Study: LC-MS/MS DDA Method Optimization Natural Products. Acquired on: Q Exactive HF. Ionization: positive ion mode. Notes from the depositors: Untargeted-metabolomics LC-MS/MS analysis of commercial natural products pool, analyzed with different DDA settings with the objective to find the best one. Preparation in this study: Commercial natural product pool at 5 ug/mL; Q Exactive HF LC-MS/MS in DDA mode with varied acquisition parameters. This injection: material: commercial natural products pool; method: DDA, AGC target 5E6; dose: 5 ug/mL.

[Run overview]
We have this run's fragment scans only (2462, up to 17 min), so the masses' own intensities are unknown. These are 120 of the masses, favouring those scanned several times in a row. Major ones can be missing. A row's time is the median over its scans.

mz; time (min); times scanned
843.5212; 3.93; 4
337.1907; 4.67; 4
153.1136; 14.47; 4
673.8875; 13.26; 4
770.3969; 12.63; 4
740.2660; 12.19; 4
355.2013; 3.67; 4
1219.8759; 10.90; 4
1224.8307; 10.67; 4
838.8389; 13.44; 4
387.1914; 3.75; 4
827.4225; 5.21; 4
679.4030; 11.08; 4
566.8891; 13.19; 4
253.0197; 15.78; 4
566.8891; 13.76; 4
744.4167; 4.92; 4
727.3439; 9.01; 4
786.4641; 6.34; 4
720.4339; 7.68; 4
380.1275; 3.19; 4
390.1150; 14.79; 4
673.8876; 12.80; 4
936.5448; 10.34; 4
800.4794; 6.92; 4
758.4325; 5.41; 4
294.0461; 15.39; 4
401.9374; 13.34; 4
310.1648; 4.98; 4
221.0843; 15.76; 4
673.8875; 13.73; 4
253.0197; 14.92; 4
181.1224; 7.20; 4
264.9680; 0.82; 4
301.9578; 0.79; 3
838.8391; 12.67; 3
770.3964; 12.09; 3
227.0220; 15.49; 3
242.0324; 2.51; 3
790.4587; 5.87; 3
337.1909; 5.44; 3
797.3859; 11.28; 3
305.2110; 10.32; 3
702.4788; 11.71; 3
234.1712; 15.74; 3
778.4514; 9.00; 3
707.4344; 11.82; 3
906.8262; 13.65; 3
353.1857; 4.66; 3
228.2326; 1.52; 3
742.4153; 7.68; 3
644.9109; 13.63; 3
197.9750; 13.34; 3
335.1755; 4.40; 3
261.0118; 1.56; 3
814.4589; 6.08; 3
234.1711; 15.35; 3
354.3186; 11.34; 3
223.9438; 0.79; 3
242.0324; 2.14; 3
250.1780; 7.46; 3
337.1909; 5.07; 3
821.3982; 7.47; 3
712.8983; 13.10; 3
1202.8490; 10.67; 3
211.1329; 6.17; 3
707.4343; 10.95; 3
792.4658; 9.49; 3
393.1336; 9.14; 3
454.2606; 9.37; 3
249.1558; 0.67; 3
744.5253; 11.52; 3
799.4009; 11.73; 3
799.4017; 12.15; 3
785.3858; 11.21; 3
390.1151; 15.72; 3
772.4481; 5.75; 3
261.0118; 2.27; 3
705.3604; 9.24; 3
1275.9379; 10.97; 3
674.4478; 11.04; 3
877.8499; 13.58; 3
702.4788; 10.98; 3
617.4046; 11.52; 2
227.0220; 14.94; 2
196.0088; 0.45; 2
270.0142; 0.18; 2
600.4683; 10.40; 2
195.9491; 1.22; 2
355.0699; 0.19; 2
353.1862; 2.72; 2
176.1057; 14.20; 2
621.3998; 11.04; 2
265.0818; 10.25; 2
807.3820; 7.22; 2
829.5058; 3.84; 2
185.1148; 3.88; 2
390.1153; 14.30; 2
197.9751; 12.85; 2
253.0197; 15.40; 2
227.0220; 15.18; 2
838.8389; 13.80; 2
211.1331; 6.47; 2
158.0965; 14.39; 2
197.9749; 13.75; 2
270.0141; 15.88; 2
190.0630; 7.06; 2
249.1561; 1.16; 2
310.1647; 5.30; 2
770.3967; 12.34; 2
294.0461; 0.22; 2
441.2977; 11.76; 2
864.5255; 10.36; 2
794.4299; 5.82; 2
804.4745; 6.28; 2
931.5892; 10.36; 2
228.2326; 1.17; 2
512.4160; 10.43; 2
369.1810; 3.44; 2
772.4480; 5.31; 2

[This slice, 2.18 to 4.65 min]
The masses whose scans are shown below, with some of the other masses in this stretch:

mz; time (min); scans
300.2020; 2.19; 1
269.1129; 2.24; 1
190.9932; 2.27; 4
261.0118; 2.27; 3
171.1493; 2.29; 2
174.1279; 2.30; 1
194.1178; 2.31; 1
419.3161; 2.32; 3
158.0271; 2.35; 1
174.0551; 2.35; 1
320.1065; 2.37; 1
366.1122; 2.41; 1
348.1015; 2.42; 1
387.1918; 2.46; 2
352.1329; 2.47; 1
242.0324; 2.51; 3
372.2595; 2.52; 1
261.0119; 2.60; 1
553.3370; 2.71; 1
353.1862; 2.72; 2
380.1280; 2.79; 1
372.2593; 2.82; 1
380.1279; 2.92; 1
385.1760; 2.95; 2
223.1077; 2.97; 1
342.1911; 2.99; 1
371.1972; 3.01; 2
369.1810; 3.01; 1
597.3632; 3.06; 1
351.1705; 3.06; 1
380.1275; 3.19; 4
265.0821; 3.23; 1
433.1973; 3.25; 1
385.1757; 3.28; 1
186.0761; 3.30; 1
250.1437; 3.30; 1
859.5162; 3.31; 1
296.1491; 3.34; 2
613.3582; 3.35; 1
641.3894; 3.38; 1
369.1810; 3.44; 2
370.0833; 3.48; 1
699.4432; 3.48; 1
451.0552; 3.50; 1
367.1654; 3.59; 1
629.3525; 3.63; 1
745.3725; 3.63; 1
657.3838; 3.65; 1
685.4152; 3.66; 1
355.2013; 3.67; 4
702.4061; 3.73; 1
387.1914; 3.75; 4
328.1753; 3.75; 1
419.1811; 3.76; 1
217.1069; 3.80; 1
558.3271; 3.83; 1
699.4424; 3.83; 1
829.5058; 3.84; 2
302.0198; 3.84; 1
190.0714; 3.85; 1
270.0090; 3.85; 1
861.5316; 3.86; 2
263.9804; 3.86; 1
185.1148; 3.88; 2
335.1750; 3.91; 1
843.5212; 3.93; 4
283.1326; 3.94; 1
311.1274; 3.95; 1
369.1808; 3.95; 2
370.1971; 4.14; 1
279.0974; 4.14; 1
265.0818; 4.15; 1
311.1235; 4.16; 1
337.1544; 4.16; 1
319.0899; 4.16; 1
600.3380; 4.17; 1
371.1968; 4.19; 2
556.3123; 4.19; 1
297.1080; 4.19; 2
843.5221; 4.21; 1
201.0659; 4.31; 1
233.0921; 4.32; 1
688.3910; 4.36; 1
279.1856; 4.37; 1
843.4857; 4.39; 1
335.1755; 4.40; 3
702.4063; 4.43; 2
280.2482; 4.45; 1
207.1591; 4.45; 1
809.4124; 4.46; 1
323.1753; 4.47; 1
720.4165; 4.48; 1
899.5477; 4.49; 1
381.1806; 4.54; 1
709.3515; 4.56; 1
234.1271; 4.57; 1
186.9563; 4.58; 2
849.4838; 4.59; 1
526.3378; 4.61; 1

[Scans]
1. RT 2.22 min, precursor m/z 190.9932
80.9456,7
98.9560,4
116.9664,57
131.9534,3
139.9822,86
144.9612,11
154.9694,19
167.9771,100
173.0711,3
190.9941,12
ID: Reads as inorganic or metal-containing ion. Confidence 0.80.

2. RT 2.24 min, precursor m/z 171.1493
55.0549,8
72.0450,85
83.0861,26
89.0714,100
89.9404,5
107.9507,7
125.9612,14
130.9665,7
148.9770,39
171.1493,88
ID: C9H19N2O+; most likely C9H18N2O as [M+H]+. No structure assigned. Confidence 0.88.
Peak assignments:
- 55.0549 C4H7+
- 72.0450 C3H6NO+ loss of C6H13N
- 83.0861 C6H11+ loss of C3H8N2O
- 89.0714 C3H9N2O+ loss of C6H10
- 171.1493 precursor
Ranked candidates for C9H18N2O [M+H]+:
- 0.49 3-Cyclohexyl-1,1-dimethylurea, CN(C)C(=O)NC1CCCCC1
- 0.51 something else

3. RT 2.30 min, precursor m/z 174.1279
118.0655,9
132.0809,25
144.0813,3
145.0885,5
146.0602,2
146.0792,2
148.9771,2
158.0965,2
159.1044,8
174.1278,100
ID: [M+H]+ of C12H15N; probably 2,2,4-Trimethyl-1,2-dihydroquinoline, CC1=CC(C)(C)Nc2ccccc21 or a near isomer. Confidence 0.72. Likely class: Quinolines and derivatives.
Peak assignments:
- 118.0655 C8H8N+ loss of C4H8
- 132.0809 C9H10N+ loss of C3H6
- 144.0813 C10H10N+ loss of C2H6
- 145.0885 C10H11N+•
- 158.0965 C11H12N+ loss of CH4
- 159.1044 C11H13N+•
- 174.1278 precursor
Ranked candidates for C12H15N [M+H]+:
- 0.43 2,2,4-Trimethyl-1,2-dihydroquinoline, CC1=CC(C)(C)Nc2ccccc21
- 0.57 something else

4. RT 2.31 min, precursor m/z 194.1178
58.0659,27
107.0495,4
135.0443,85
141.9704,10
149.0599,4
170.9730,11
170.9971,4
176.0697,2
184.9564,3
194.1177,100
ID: C11H16NO2+; most likely C11H15NO2 as [M+H]+. No structure assigned. A better scan would help confirm this. Confidence 0.85.
Peak assignments:
- 58.0659 C3H8N+
- 107.0495 C7H7O+ loss of C4H9NO
- 135.0443 C8H7O2+ loss of C3H9N
- 149.0599 C9H9O2+ loss of C2H7N
- 194.1177 precursor
Ranked candidates for C11H15NO2 [M+H]+:
- 0.15 Butyl 4-aminobenzoate, CCCCOC(=O)c1ccc(N)cc1
- 0.85 something else

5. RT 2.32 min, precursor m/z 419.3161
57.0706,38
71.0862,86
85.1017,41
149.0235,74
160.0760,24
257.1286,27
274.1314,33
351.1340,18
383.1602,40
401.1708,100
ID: C26H43O4+; most likely C26H42O4 as [M+H]+. No structure assigned. Some main peaks are unassigned, so the spectrum may be mixed.

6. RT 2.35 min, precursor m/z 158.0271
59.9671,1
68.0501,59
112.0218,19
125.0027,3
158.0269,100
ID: C6H8NO2S+; most likely C6H7NO2S as [M+H]+. No structure assigned. Confidence 0.86.
Peak assignments:
- 68.0501 C4H6N+ loss of C2H2O2S
- 112.0218 C5H6NS+ loss of CH2O2
- 158.0269 precursor

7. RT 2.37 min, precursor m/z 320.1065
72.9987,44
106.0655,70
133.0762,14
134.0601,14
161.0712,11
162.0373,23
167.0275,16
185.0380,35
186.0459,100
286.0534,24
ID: C15H18N3O3S+; most likely C15H17N3O3S as [M+H]+. No structure assigned. Confidence 0.88.
Peak assignments:
- 106.0655 C7H8N+
- 133.0762 C8H9N2+
- 134.0601 C8H8NO+
- 161.0712 C9H9N2O+
- 162.0373 C9H8NS+
- 167.0275 C7H7N2OS+
- 185.0380 C7H9N2O2S+
- 186.0459 C7H10N2O2S+•

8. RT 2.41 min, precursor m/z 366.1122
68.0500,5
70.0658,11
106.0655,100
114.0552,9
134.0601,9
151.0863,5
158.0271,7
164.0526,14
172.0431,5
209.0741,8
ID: C16H20N3O5S+; most likely C16H19N3O5S as [M+H]+. No structure assigned. Confidence 0.95. Likely class: Carboxylic acids and derivatives.
Peak assignments:
- 68.0500 C4H6N+
- 70.0658 C4H8N+
- 106.0655 C7H8N+
- 114.0552 C5H8NO2+
- 134.0601 C8H8NO+
- 151.0863 C8H11N2O+
- 158.0271 C6H8NO2S+
- 164.0526 C9H10NS+
- 172.0431 C7H10NO2S+
- 209.0741 C10H13N2OS+
Ranked candidates for C16H19N3O5S [M+H]+:
- 0.24 CC1=C(C(=O)O)NC(C(NC(=O)C(N)c2ccccc2)C(=O)O)SC1
- 0.04 CC1CSC2C(NC(=O)C(N)c3ccccc3)C(=O)N2C1(O)C(=O)O
- 0.72 something else

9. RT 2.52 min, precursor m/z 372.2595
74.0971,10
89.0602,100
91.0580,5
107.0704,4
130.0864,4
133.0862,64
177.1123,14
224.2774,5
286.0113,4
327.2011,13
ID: C16H38NO8+; most likely C16H34O8 as [M+NH4]+. No structure assigned. Confidence 0.97. Likely class: Organooxygen compounds.
Peak assignments:
- 89.0602 C4H9O2+
- 133.0862 C6H13O3+
- 177.1123 C8H17O4+
- 327.2011 C14H31O8+ loss of C2H7N

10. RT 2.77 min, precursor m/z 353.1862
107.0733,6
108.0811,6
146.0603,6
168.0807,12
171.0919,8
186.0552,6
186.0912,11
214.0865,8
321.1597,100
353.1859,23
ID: C21H25N2O3+; most likely C21H24N2O3 as [M+H]+. No structure assigned. Confidence 0.99.
Peak assignments:
- 108.0811 C7H10N+
- 146.0603 C9H8NO+
- 168.0807 C12H10N+
- 171.0919 C11H11N2+
- 186.0552 C11H8NO2+
- 186.0912 C12H12NO+
- 214.0865 C13H12NO2+
- 321.1597 C20H21N2O2+ loss of CH4O
- 353.1859 precursor
Ranked candidates for C21H24N2O3 [M+H]+:
- 0.08 16-hydroxytabersonine, CCC12C=CCN3CCC4(C(=C(C(=O)OC)C1)Nc1cc(O)ccc14)C32
- 0.06 CCC12CC(C(=O)OC)C3=Nc4ccccc4C34CCN(CC3OC31)C42
- 0.86 something else

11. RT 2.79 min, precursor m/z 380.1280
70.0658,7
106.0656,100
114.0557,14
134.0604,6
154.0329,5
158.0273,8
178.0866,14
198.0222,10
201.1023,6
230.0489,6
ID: C17H22N3O5S+; most likely C17H21N3O5S as [M+H]+. No structure assigned. Confidence 0.94.
Peak assignments:
- 70.0658 C4H8N+
- 106.0656 C7H8N+
- 114.0557 C5H8NO2+
- 134.0604 C8H8NO+
- 154.0329 C7H8NOS+
- 158.0273 C6H8NO2S+
- 178.0866 C10H12NO2+
- 198.0222 C8H8NO3S+
- 201.1023 C12H13N2O+
- 230.0489 C9H12NO4S+
Ranked candidates for C17H21N3O5S [M+H]+:
- 0.07 COC(=O)C(NC(=O)C(N)c1ccccc1)C1NC(C(=O)O)=C(C)CS1 (in silico)
- 0.06 COC1(NC(=O)C(N)c2ccccc2)C(=O)N2C(C(=O)O)C(C)(C)SC21
- 0.87 something else

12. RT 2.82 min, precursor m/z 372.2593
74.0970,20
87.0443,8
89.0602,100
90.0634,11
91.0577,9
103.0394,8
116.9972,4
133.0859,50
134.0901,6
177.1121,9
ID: C16H38NO8+; most likely C16H34O8 as [M+NH4]+. No structure assigned. Confidence 0.93.
Peak assignments:
- 87.0443 C4H7O2+
- 89.0602 C4H9O2+
- 103.0394 C4H7O3+
- 133.0859 C6H13O3+
- 177.1121 C8H17O4+
Ranked candidates for C16H34O8 [M+NH4]+:
- 0.19 CCOCCOCCOCCOCCOCCOCCOCCO
- 0.09 CC(C)(C)OOCCOCCOCCOCCOCCOCCO (in silico)
- 0.72 something else

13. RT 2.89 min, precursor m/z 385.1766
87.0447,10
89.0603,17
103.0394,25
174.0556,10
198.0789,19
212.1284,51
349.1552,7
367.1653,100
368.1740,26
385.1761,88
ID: C21H25N2O5+; most likely C21H24N2O5 as [M+H]+. No structure assigned. Confidence 0.91.
Peak assignments:
- 87.0447 C4H7O2+
- 103.0394 C4H7O3+
- 174.0556 C10H8NO2+
- 198.0789 C12H10N2O+•
- 212.1284 C11H18NO3+
- 349.1552 C21H21N2O3+ loss of 2 H2O
- 367.1653 C21H23N2O4+ loss of H2O
- 368.1740 C21H24N2O4+•
- 385.1761 precursor

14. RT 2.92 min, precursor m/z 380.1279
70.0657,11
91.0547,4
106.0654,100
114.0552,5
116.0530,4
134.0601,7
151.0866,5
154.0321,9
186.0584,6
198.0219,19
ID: C17H22N3O5S+; most likely C17H21N3O5S as [M+H]+. No structure assigned. Confidence 0.96. Likely class: Carboxylic acids and derivatives.
Peak assignments:
- 70.0657 C4H8N+
- 91.0547 C7H7+
- 106.0654 C7H8N+
- 114.0552 C5H8NO2+
- 116.0530 C5H10NS+
- 134.0601 C8H8NO+
- 151.0866 C8H11N2O+
- 154.0321 C7H8NOS+
- 186.0584 C8H12NO2S+
- 198.0219 C8H8NO3S+
Ranked candidates for C17H21N3O5S [M+H]+:
- 0.07 COC(=O)C(NC(=O)C(N)c1ccccc1)C1NC(C(=O)O)=C(C)CS1 (in silico)
- 0.06 COC1(NC(=O)C(N)c2ccccc2)C(=O)N2C(C(=O)O)C(C)(C)SC21
- 0.87 something else

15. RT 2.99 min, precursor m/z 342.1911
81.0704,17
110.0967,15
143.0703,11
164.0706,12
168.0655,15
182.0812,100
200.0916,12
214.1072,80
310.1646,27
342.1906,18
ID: The ion is C17H28NO6+. Confidence 1.00.
Peak assignments:
- 81.0704 C6H9+
- 110.0967 C7H12N+
- 143.0703 C7H11O3+
- 164.0706 C9H10NO2+
- 168.0655 C8H10NO3+
- 182.0812 C9H12NO3+
- 200.0916 C9H14NO4+
- 214.1072 C10H16NO4+
- 310.1646 C16H24NO5+ loss of CH4O
- 342.1906 precursor

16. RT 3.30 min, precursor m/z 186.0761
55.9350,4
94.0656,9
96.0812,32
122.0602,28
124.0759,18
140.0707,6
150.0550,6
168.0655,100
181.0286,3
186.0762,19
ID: The ion is C8H12NO4+. Confidence 1.00.
Peak assignments:
- 94.0656 C6H8N+ loss of C2H4O4
- 96.0812 C6H10N+ loss of C2H2O4
- 122.0602 C7H8NO+ loss of CH2O2 + H2O
- 124.0759 C7H10NO+ loss of CH2O3
- 140.0707 C7H10NO2+ loss of CH2O2
- 150.0550 C8H8NO2+ loss of 2 H2O
- 168.0655 C8H10NO3+ loss of H2O
- 186.0762 precursor

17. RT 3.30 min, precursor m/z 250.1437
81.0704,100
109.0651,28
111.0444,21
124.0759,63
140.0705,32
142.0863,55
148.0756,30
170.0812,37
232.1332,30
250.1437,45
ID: The ion is C14H20NO3+. Confidence 1.00.
Peak assignments:
- 81.0704 C6H9+
- 109.0651 C7H9O+
- 111.0444 C6H7O2+
- 124.0759 C7H10NO+
- 140.0705 C7H10NO2+
- 142.0863 C7H12NO2+
- 148.0756 C9H10NO+
- 170.0812 C8H12NO3+ loss of C6H8
- 232.1332 C14H18NO2+ loss of H2O
- 250.1437 precursor

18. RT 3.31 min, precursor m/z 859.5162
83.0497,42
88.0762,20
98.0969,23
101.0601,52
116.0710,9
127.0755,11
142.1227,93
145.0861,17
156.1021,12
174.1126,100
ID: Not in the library, but it fragments like Spiramycin (COC1C(O)CC(=O)OC(C)CC=CC=CC(OC2CCC(N(C)C)C(C)O2)C(C)CC(CC=O)C1OC1OC(C)C(OC2CC(C)(O)C(O)C(C)O2)C(N(C)C)C1O) offset by +15.9949 = +O. So [M+H]+ of C43H74N2O15. Most simply an extra oxygen (hydroxylated or oxidized form), position undetermined. The formula is firmer than the structure.
Peak assignments:
- 83.0497 C5H7O+
- 88.0762 C4H10NO+
- 98.0969 C6H12N+
- 101.0601 C5H9O2+
- 116.0710 C5H10NO2+
- 127.0755 C7H11O2+
- 142.1227 C8H16NO+
- 145.0861 C7H13O3+
- 156.1021 C8H14NO2+
- 174.1126 C8H16NO3+

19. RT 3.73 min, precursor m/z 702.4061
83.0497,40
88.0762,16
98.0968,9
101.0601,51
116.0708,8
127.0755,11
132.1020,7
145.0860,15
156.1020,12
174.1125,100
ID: Likely Turimycin, COC1C(O)CC(=O)OC(C)CC=CC=CC(O)C(C)CC(CC=O)C1OC1OC(C)C(OC2CC(C)(O)C(O)C(C)O2)C(N(C)C)C1O (C35H59NO13, [M+H]+). Confidence 0.78. Likely class: Organooxygen compounds.
Peak assignments:
- 83.0497 C5H7O+
- 88.0762 C4H10NO+
- 98.0968 C6H12N+
- 101.0601 C5H9O2+
- 116.0708 C5H10NO2+
- 127.0755 C7H11O2+
- 132.1020 C6H14NO2+
- 145.0860 C7H13O3+ (piece *C1CC(C)(O)C(O)C(C)O1)
- 156.1020 C8H14NO2+
- 174.1125 C8H16NO3+
Ranked candidates for C35H59NO13 [M+H]+:
- 0.78 Turimycin, COC1C(O)CC(=O)OC(C)CC=CC=CC(O)C(C)CC(CC=O)C1OC1OC(C)C(OC2CC(C)(O)C(O)C(C)O2)C(N(C)C)C1O
- 0.22 something else

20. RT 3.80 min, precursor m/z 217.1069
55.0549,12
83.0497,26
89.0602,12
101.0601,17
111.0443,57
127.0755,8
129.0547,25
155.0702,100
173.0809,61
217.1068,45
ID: The ion is C10H17O5+. Confidence 0.99.
Peak assignments:
- 55.0549 C4H7+
- 83.0497 C5H7O+
- 89.0602 C4H9O2+
- 101.0601 C5H9O2+
- 111.0443 C6H7O2+
- 127.0755 C7H11O2+ loss of C3H6O3
- 129.0547 C6H9O3+ loss of C4H8O2
- 155.0702 C8H11O3+ loss of C2H6O2
- 173.0809 C8H13O4+ loss of C2H4O
- 217.1068 precursor

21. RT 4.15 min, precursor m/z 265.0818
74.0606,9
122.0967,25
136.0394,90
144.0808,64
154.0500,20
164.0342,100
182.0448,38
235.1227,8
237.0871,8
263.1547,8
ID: The ion is C12H13N2O5+. Confidence 1.00.
Peak assignments:
- 74.0606 C3H8NO+
- 136.0394 C7H6NO2+
- 144.0808 C10H10N+
- 154.0500 C7H8NO3+
- 164.0342 C8H6NO3+
- 182.0448 C8H8NO4+ loss of C4H5NO
- 237.0871 C11H13N2O4+ loss of CO
Ranked candidates:
- 0.20 Streptomyceamide B, CC1OC(=O)c2cccc(NC=O)c2OC(=O)C1N as [M+H]+
- 0.09 CC1OC(=O)C1NC(=O)c1cccc(NC=O)c1O as [M+H]+ (in silico)
- 0.06 N-(3-formamido-2-hydroxybenzoyl)-l-threonine, CC(O)C(NC(=O)c1cccc(NC=O)c1O)C(=O)O as [M+H-H2O]+
- 0.65 something else

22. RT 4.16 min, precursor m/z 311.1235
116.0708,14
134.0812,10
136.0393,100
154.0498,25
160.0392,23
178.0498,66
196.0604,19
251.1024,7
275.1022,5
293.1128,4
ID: C14H19N2O6+; most likely C14H18N2O6 as [M+H]+. No structure assigned. Confidence 1.00.
Peak assignments:
- 116.0708 C5H10NO2+
- 134.0812 C5H12NO3+
- 136.0393 C7H6NO2+
- 154.0498 C7H8NO3+
- 160.0392 C9H6NO2+
- 178.0498 C9H8NO3+
- 196.0604 C9H10NO4+
- 251.1024 C12H15N2O4+ loss of C2H4O2
- 275.1022 C14H15N2O4+ loss of 2 H2O
- 293.1128 C14H17N2O5+ loss of H2O
Ranked candidates for C14H18N2O6 [M+H]+:
- 0.14 COC(=O)C(NC(=O)c1cccc(NC(C)=O)c1O)C(C)O (in silico)
- 0.86 something else

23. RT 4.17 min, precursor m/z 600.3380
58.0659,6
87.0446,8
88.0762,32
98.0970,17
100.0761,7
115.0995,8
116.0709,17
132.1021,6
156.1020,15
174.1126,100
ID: The ion is C30H50NO11+. Confidence 1.00. Likely class: Organooxygen compounds.
Peak assignments:
- 58.0659 C3H8N+
- 87.0446 C4H7O2+
- 88.0762 C4H10NO+
- 98.0970 C6H12N+
- 100.0761 C5H10NO+
- 116.0709 C5H10NO2+
- 132.1021 C6H14NO2+
- 156.1020 C8H14NO2+
- 174.1126 C8H16NO3+

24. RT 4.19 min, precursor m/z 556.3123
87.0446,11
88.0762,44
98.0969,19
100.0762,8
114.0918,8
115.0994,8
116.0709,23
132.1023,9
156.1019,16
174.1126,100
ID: The ion is C28H46NO10+. Confidence 1.00. Likely class: Organooxygen compounds.
Peak assignments:
- 87.0446 C4H7O2+
- 88.0762 C4H10NO+
- 98.0969 C6H12N+
- 100.0762 C5H10NO+
- 114.0918 C6H12NO+
- 116.0709 C5H10NO2+
- 132.1023 C6H14NO2+
- 156.1019 C8H14NO2+
- 174.1126 C8H16NO3+

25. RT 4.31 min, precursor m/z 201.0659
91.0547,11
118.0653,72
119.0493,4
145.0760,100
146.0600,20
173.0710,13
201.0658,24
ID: The ion is C11H9N2O2+. Confidence 1.00.
Peak assignments:
- 91.0547 C7H7+
- 118.0653 C8H8N+ loss of C3HNO2
- 145.0760 C9H9N2+ loss of C2O2
- 146.0600 C9H8NO+ loss of C2HNO
- 173.0710 C10H9N2O+ loss of CO
- 201.0658 precursor

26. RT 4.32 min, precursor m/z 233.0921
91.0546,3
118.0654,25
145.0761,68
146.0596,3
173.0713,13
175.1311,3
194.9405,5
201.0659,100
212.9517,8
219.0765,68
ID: C12H13N2O3+; most likely C12H12N2O3 as [M+H]+. No structure assigned. Confidence 0.98.
Peak assignments:
- 118.0654 C8H8N+
- 145.0761 C9H9N2+ loss of C3H4O3
- 173.0713 C10H9N2O+ loss of C2H4O2
- 201.0659 C11H9N2O2+ loss of CH4O
- 219.0765 C11H11N2O3+ loss of CH2

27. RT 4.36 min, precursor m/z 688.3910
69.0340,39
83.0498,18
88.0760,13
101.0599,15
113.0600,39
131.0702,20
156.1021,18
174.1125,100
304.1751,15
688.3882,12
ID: C34H58NO13+; most likely C34H57NO13 as [M+H]+. No structure assigned. Confidence 0.73. Likely class: Organooxygen compounds.
Peak assignments:
- 69.0340 C4H5O+
- 83.0498 C5H7O+
- 88.0760 C4H10NO+
- 101.0599 C5H9O2+
- 113.0600 C6H9O2+
- 131.0702 C6H11O3+
- 156.1021 C8H14NO2+
- 174.1125 C8H16NO3+
- 304.1751 C14H26NO6+
- 688.3882 precursor

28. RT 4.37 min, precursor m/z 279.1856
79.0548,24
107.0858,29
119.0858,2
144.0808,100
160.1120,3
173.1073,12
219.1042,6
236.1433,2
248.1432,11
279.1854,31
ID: C19H23N2+; most likely C19H22N2 as [M+H]+. No structure assigned. Confidence 0.91.
Peak assignments:
- 79.0548 C6H7+
- 107.0858 C8H11+
- 144.0808 C10H10N+
- 173.1073 C11H13N2+
- 248.1432 C18H18N+ loss of CH5N
- 279.1854 precursor
Ranked candidates for C19H22N2 [M+H]+:
- 0.33 CCC1=CC2CC3c4[nH]c5ccccc5c4CCN(C2)C13
- 0.06 CCC12C=CC3C(C1)c1[nH]c4ccccc4c1CCN3C2
- 0.05 CC1=CCC2C(C1)CN1CCc3c([nH]c4ccccc34)C21
- 0.03 CCC1=CC2CCC1N1CCc3c([nH]c4ccccc34)C21 (in silico)
- 0.53 something else

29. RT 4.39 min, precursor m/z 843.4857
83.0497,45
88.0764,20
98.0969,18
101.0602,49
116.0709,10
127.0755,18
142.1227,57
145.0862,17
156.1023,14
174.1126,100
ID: C42H71N2O15+; most likely C42H70N2O15 as [M+H]+. No structure assigned. Confidence 0.72.
Peak assignments:
- 83.0497 C5H7O+
- 88.0764 C4H10NO+
- 98.0969 C6H12N+
- 101.0602 C5H9O2+
- 116.0709 C5H10NO2+
- 127.0755 C7H11O2+
- 142.1227 C8H16NO+
- 145.0862 C7H13O3+
- 156.1023 C8H14NO2+
- 174.1126 C8H16NO3+

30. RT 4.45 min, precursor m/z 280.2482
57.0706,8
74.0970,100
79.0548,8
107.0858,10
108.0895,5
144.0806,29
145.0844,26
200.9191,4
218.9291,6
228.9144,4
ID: Low-mass fragments fit 79.0548 C6H7+, 74.0970 C4H12N+.

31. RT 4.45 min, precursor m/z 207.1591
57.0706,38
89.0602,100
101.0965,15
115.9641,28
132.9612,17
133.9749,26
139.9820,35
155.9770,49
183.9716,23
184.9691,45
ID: The ion is C10H23O4+. A better scan would help confirm this.

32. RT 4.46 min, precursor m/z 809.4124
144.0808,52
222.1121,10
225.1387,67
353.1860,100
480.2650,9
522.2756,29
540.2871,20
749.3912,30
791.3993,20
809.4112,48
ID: C46H57N4O9+; most likely C46H56N4O9 as [M+H]+. No structure assigned. Confidence 0.99.
Peak assignments:
- 144.0808 C10H10N+
- 222.1121 C12H16NO3+
- 225.1387 C15H17N2+
- 353.1860 C21H25N2O3+
- 480.2650 C31H34N3O2+
- 522.2756 C33H36N3O3+
- 540.2871 C33H38N3O4+
- 749.3912 C44H53N4O7+ loss of C2H4O2
- 809.4112 precursor
Ranked candidates for C46H56N4O9 [M+H]+:
- 0.19 Leurosine, CCC12CN3CCc4c([nH]c5ccccc45)C(C(=O)OC)(c4cc5c(cc4OC)N(C)C4C(O)(C(=O)OC)C(OC(C)=O)C6(CC)C=CCN7CCC54C76)CC(C3)C1O2
- 0.05 C=CC1(O)CC2CN(CCc3c([nH]c4ccccc34)C(C(=O)OC)(c3cc4c(cc3OC)N(C)C3C(O)(C(=O)OC)C(OC(C)=O)C5(CC)C=CCN6CCC43C65)C2)C1
- 0.04 CCC1(O)CC2CC(C(=O)OC)(c3cc4c(cc3OC)N(C)C3C(O)(C(=O)OC)C(OC(C)=O)C5(CC)C=CCN6CCC43C65)n3c4c(c5ccccc53)CCN(C1)C42
- 0.03 Catharanthamine, CCC12CC3CN(CCc4c([nH]c5ccccc45)C(C(=O)OC)(c4cc5c(cc4OC)N(C)C4C(O)(C(=O)OC)C(OC(C)=O)C6(CC)C=CCN7CCC54C76)C3O1)C2
- 0.69 something else

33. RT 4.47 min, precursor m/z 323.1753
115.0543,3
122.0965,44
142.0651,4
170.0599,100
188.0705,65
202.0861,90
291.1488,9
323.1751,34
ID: C20H23N2O2+; most likely C20H22N2O2 as [M+H]+. No structure assigned. Confidence 0.99.
Peak assignments:
- 122.0965 C8H12N+
- 170.0599 C11H8NO+
- 188.0705 C11H10NO2+
- 202.0861 C12H12NO2+
- 291.1488 C19H19N2O+ loss of CH4O
- 323.1751 precursor
Ranked candidates for C20H22N2O2 [M+H]+:
- 0.38 Akuammicine, CC=C1CN2CCC34C(=C(C(=O)OC)C1CC23)Nc1ccccc14
- 0.62 something else

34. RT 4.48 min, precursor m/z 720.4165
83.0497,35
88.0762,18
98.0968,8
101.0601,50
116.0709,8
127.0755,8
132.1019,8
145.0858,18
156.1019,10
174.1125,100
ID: C35H62NO14+; most likely C35H61NO14 as [M+H]+. No structure assigned. Confidence 0.99.
Peak assignments:
- 83.0497 C5H7O+
- 88.0762 C4H10NO+
- 98.0968 C6H12N+
- 101.0601 C5H9O2+
- 116.0709 C5H10NO2+
- 127.0755 C7H11O2+
- 132.1019 C6H14NO2+
- 145.0858 C7H13O3+
- 156.1019 C8H14NO2+
- 174.1125 C8H16NO3+

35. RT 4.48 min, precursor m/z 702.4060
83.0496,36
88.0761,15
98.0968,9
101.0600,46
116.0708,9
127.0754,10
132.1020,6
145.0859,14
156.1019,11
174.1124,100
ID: Elutes with scan 34, and the two masses fit one molecule, C35H61NO14, as [M+H]+ there and [M+H-H2O]+ here. Without that clue: Likely Turimycin, COC1C(O)CC(=O)OC(C)CC=CC=CC(O)C(C)CC(CC=O)C1OC1OC(C)C(OC2CC(C)(O)C(O)C(C)O2)C(N(C)C)C1O (C35H59NO13, [M+H]+). Confidence 0.78. Likely class: Organooxygen compounds.
Peak assignments:
- 83.0496 C5H7O+
- 88.0761 C4H10NO+
- 98.0968 C6H12N+
- 101.0600 C5H9O2+
- 116.0708 C5H10NO2+
- 127.0754 C7H11O2+
- 132.1020 C6H14NO2+
- 145.0859 C7H13O3+ (piece *C1CC(C)(O)C(O)C(C)O1)
- 156.1019 C8H14NO2+
- 174.1124 C8H16NO3+
Ranked candidates for C35H59NO13 [M+H]+:
- 0.78 Turimycin, COC1C(O)CC(=O)OC(C)CC=CC=CC(O)C(C)CC(CC=O)C1OC1OC(C)C(OC2CC(C)(O)C(O)C(C)O2)C(N(C)C)C1O
- 0.22 something else

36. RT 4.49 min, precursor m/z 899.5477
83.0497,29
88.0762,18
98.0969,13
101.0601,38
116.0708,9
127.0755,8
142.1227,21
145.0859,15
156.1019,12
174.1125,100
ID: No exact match. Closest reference: Spiramycin, COC1C(O)CC(=O)OC(C)CC=CC=CC(OC2CCC(N(C)C)C(C)O2)C(C)CC(CC=O)C1OC1OC(C)C(OC2CC(C)(O)C(O)C(C)O2)C(N(C)C)C1O ([M+H]+ 843.5213), shifted by +56.0262 (+C3H4O). Formula C46H78N2O15, [M+H]+.
Peak assignments:
- 83.0497 C5H7O+
- 88.0762 C4H10NO+
- 98.0969 C6H12N+
- 101.0601 C5H9O2+
- 116.0708 C5H10NO2+
- 127.0755 C7H11O2+
- 142.1227 C8H16NO+
- 145.0859 C7H13O3+
- 156.1019 C8H14NO2+
- 174.1125 C8H16NO3+

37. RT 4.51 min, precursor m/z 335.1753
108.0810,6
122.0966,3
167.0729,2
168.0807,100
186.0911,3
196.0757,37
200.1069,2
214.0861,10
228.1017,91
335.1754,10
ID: The ion is C21H23N2O2+. Confidence 1.00.
Peak assignments:
- 108.0810 C7H10N+
- 168.0807 C12H10N+
- 196.0757 C13H10NO+
- 214.0861 C13H12NO2+
- 228.1017 C14H14NO2+
- 335.1754 precursor

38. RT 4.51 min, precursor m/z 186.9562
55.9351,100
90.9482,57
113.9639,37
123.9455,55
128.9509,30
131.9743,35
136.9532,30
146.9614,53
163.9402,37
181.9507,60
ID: Reads as inorganic or metal-containing ion. Confidence 0.80.

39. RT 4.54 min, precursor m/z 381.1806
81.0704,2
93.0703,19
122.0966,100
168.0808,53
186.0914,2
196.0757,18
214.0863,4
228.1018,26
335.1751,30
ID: C22H25N2O4+; most likely C22H24N2O4 as [M+H]+. No structure assigned. Confidence 0.86.
Peak assignments:
- 93.0703 C7H9+
- 122.0966 C8H12N+
- 168.0808 C12H10N+
- 196.0757 C13H10NO+
- 214.0863 C13H12NO2+
- 228.1018 C14H14NO2+
- 335.1751 C21H23N2O2+ loss of CH2O2

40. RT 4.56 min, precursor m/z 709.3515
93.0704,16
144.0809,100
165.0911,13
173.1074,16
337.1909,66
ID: Low-mass fragments fit 173.1074 C11H13N2+, 144.0809 C10H10N+, 93.0704 C7H9+.

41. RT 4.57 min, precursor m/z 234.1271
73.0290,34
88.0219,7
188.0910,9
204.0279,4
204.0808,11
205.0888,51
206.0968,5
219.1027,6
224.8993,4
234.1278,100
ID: Mass differences fit C2H4 to 206.0968. Low-mass fragments fit 73.0290 C3H5O2+. Ranked ion formulas (unconfirmed): C9H20N3O2S+, score 0.42.

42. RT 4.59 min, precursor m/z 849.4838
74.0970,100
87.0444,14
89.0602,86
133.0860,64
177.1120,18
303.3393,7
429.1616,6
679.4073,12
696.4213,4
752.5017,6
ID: Low-mass fragments fit 133.0860 C6H13O3+, 89.0602 C4H9O2+, 87.0444 C4H7O2+, 74.0970 C4H12N+. Possible markers: 133.0860 (polyethylene glycol unit), 89.0602 (polyethylene glycol unit).

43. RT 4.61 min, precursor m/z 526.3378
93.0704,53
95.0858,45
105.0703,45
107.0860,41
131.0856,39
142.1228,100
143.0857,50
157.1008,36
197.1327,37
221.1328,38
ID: Ion formula probably C28H48NO8+. Confidence 0.69.
Peak assignments:
- 93.0704 C7H9+
- 95.0858 C7H11+
- 105.0703 C8H9+
- 107.0860 C8H11+
- 131.0856 C10H11+
- 142.1228 C8H16NO+
- 143.0857 C11H11+
- 157.1008 C12H13+
- 197.1327 C15H17+
- 221.1328 C17H17+

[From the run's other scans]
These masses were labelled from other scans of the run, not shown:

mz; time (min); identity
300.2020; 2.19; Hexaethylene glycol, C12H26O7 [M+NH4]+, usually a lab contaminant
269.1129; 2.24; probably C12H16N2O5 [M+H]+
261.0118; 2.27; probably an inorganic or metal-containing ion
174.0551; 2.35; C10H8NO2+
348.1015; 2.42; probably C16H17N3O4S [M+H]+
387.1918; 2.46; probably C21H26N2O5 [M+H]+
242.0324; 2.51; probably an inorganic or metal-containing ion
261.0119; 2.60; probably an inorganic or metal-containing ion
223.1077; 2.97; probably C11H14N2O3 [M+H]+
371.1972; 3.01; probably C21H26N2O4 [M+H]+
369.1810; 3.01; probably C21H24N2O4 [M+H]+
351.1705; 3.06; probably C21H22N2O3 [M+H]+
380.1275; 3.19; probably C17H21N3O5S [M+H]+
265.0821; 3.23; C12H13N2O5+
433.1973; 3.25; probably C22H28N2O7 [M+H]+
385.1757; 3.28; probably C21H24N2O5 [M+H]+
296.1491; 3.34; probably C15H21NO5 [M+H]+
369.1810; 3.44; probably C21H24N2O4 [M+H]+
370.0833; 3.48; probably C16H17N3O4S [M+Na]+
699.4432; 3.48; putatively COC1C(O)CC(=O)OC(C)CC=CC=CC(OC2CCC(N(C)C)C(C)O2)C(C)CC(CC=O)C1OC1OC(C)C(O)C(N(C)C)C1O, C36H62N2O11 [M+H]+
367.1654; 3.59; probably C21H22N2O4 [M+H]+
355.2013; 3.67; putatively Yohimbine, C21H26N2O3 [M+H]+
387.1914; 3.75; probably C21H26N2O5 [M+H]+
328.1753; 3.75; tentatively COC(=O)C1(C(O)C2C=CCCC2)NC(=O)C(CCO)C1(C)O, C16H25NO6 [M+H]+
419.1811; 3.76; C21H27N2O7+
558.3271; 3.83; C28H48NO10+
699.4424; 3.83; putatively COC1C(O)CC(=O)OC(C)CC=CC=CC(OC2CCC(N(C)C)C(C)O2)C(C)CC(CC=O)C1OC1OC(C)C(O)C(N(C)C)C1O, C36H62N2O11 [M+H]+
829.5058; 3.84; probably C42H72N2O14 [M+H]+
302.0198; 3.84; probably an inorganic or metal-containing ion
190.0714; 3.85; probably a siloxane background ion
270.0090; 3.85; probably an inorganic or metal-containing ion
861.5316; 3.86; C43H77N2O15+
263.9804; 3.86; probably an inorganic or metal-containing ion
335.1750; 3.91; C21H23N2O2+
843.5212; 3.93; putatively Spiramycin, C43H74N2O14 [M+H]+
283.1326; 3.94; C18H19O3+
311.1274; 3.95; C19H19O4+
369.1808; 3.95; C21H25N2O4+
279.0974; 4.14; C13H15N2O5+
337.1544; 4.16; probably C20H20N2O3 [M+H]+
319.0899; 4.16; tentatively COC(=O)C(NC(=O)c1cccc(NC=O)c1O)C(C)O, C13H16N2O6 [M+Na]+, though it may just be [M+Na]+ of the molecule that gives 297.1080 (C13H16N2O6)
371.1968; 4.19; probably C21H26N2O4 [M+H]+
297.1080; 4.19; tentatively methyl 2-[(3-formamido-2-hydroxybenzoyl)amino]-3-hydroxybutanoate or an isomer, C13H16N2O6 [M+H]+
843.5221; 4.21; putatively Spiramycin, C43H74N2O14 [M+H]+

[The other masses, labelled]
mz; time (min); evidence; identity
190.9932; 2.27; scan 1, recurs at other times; probably an inorganic or metal-containing ion (perhaps background, or a peak's tail)
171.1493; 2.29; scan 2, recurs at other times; probably C9H18N2O [M+H]+ (perhaps background, or a peak's tail)
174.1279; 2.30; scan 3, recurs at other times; likely 2,2,4-Trimethyl-1,2-dihydroquinoline or an isomer, C12H15N [M+H]+, usually a lab contaminant (perhaps background, or a peak's tail)
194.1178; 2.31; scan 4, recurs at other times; probably C11H15NO2 [M+H]+ (perhaps background, or a peak's tail)
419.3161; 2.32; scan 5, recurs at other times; probably C26H42O4 [M+H]+ (the spectrum may be mixed) (perhaps background, or a peak's tail)
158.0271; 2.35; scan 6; probably C6H7NO2S [M+H]+
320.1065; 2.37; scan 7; probably C15H17N3O3S [M+H]+
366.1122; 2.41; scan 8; probably C16H19N3O5S [M+H]+
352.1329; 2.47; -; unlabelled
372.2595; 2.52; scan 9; probably C16H34O8 [M+NH4]+
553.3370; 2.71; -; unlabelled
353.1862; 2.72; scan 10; probably C21H24N2O3 [M+H]+
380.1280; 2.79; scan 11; probably C17H21N3O5S [M+H]+
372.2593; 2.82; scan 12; probably C16H34O8 [M+NH4]+
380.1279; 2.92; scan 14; probably C17H21N3O5S [M+H]+
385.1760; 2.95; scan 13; probably C21H24N2O5 [M+H]+
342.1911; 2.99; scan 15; C17H28NO6+
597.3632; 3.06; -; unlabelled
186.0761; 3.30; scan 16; C8H12NO4+
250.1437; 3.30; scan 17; C14H20NO3+
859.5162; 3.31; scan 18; probably C43H74N2O15 [M+H]+
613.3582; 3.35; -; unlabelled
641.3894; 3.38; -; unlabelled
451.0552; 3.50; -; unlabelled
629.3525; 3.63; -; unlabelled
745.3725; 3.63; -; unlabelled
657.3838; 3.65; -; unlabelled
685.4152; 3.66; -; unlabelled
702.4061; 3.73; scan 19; likely Turimycin, C35H59NO13 [M+H]+
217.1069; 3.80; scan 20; C10H17O5+
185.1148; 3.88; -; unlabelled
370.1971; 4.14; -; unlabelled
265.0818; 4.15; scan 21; C12H13N2O5+
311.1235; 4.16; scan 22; probably C14H18N2O6 [M+H]+
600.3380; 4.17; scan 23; C30H50NO11+
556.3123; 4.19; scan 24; C28H46NO10+
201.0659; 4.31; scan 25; C11H9N2O2+
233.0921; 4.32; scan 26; probably C12H12N2O3 [M+H]+
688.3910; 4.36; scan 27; probably C34H57NO13 [M+H]+
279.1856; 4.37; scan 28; probably C19H22N2 [M+H]+
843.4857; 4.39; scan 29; probably C42H70N2O15 [M+H]+
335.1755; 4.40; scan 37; C21H23N2O2+
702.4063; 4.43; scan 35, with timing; likely Turimycin, C35H59NO13 [M+H]+, though it may just be [M+H-H2O]+ of the molecule that gives 720.4165 (C35H61NO14)
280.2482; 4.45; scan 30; unlabelled
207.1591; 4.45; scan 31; probably C10H23O4+
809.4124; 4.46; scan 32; probably C46H56N4O9 [M+H]+
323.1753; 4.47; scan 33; probably C20H22N2O2 [M+H]+
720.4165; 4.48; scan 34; probably C35H61NO14 [M+H]+
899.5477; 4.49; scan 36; probably C46H78N2O15 [M+H]+
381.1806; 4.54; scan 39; probably C22H24N2O4 [M+H]+
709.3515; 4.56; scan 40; unlabelled
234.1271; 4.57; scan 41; unlabelled
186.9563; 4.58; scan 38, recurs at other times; probably an inorganic or metal-containing ion (perhaps background, or a peak's tail)
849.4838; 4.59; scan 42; unlabelled
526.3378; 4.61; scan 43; tentatively C28H48NO8+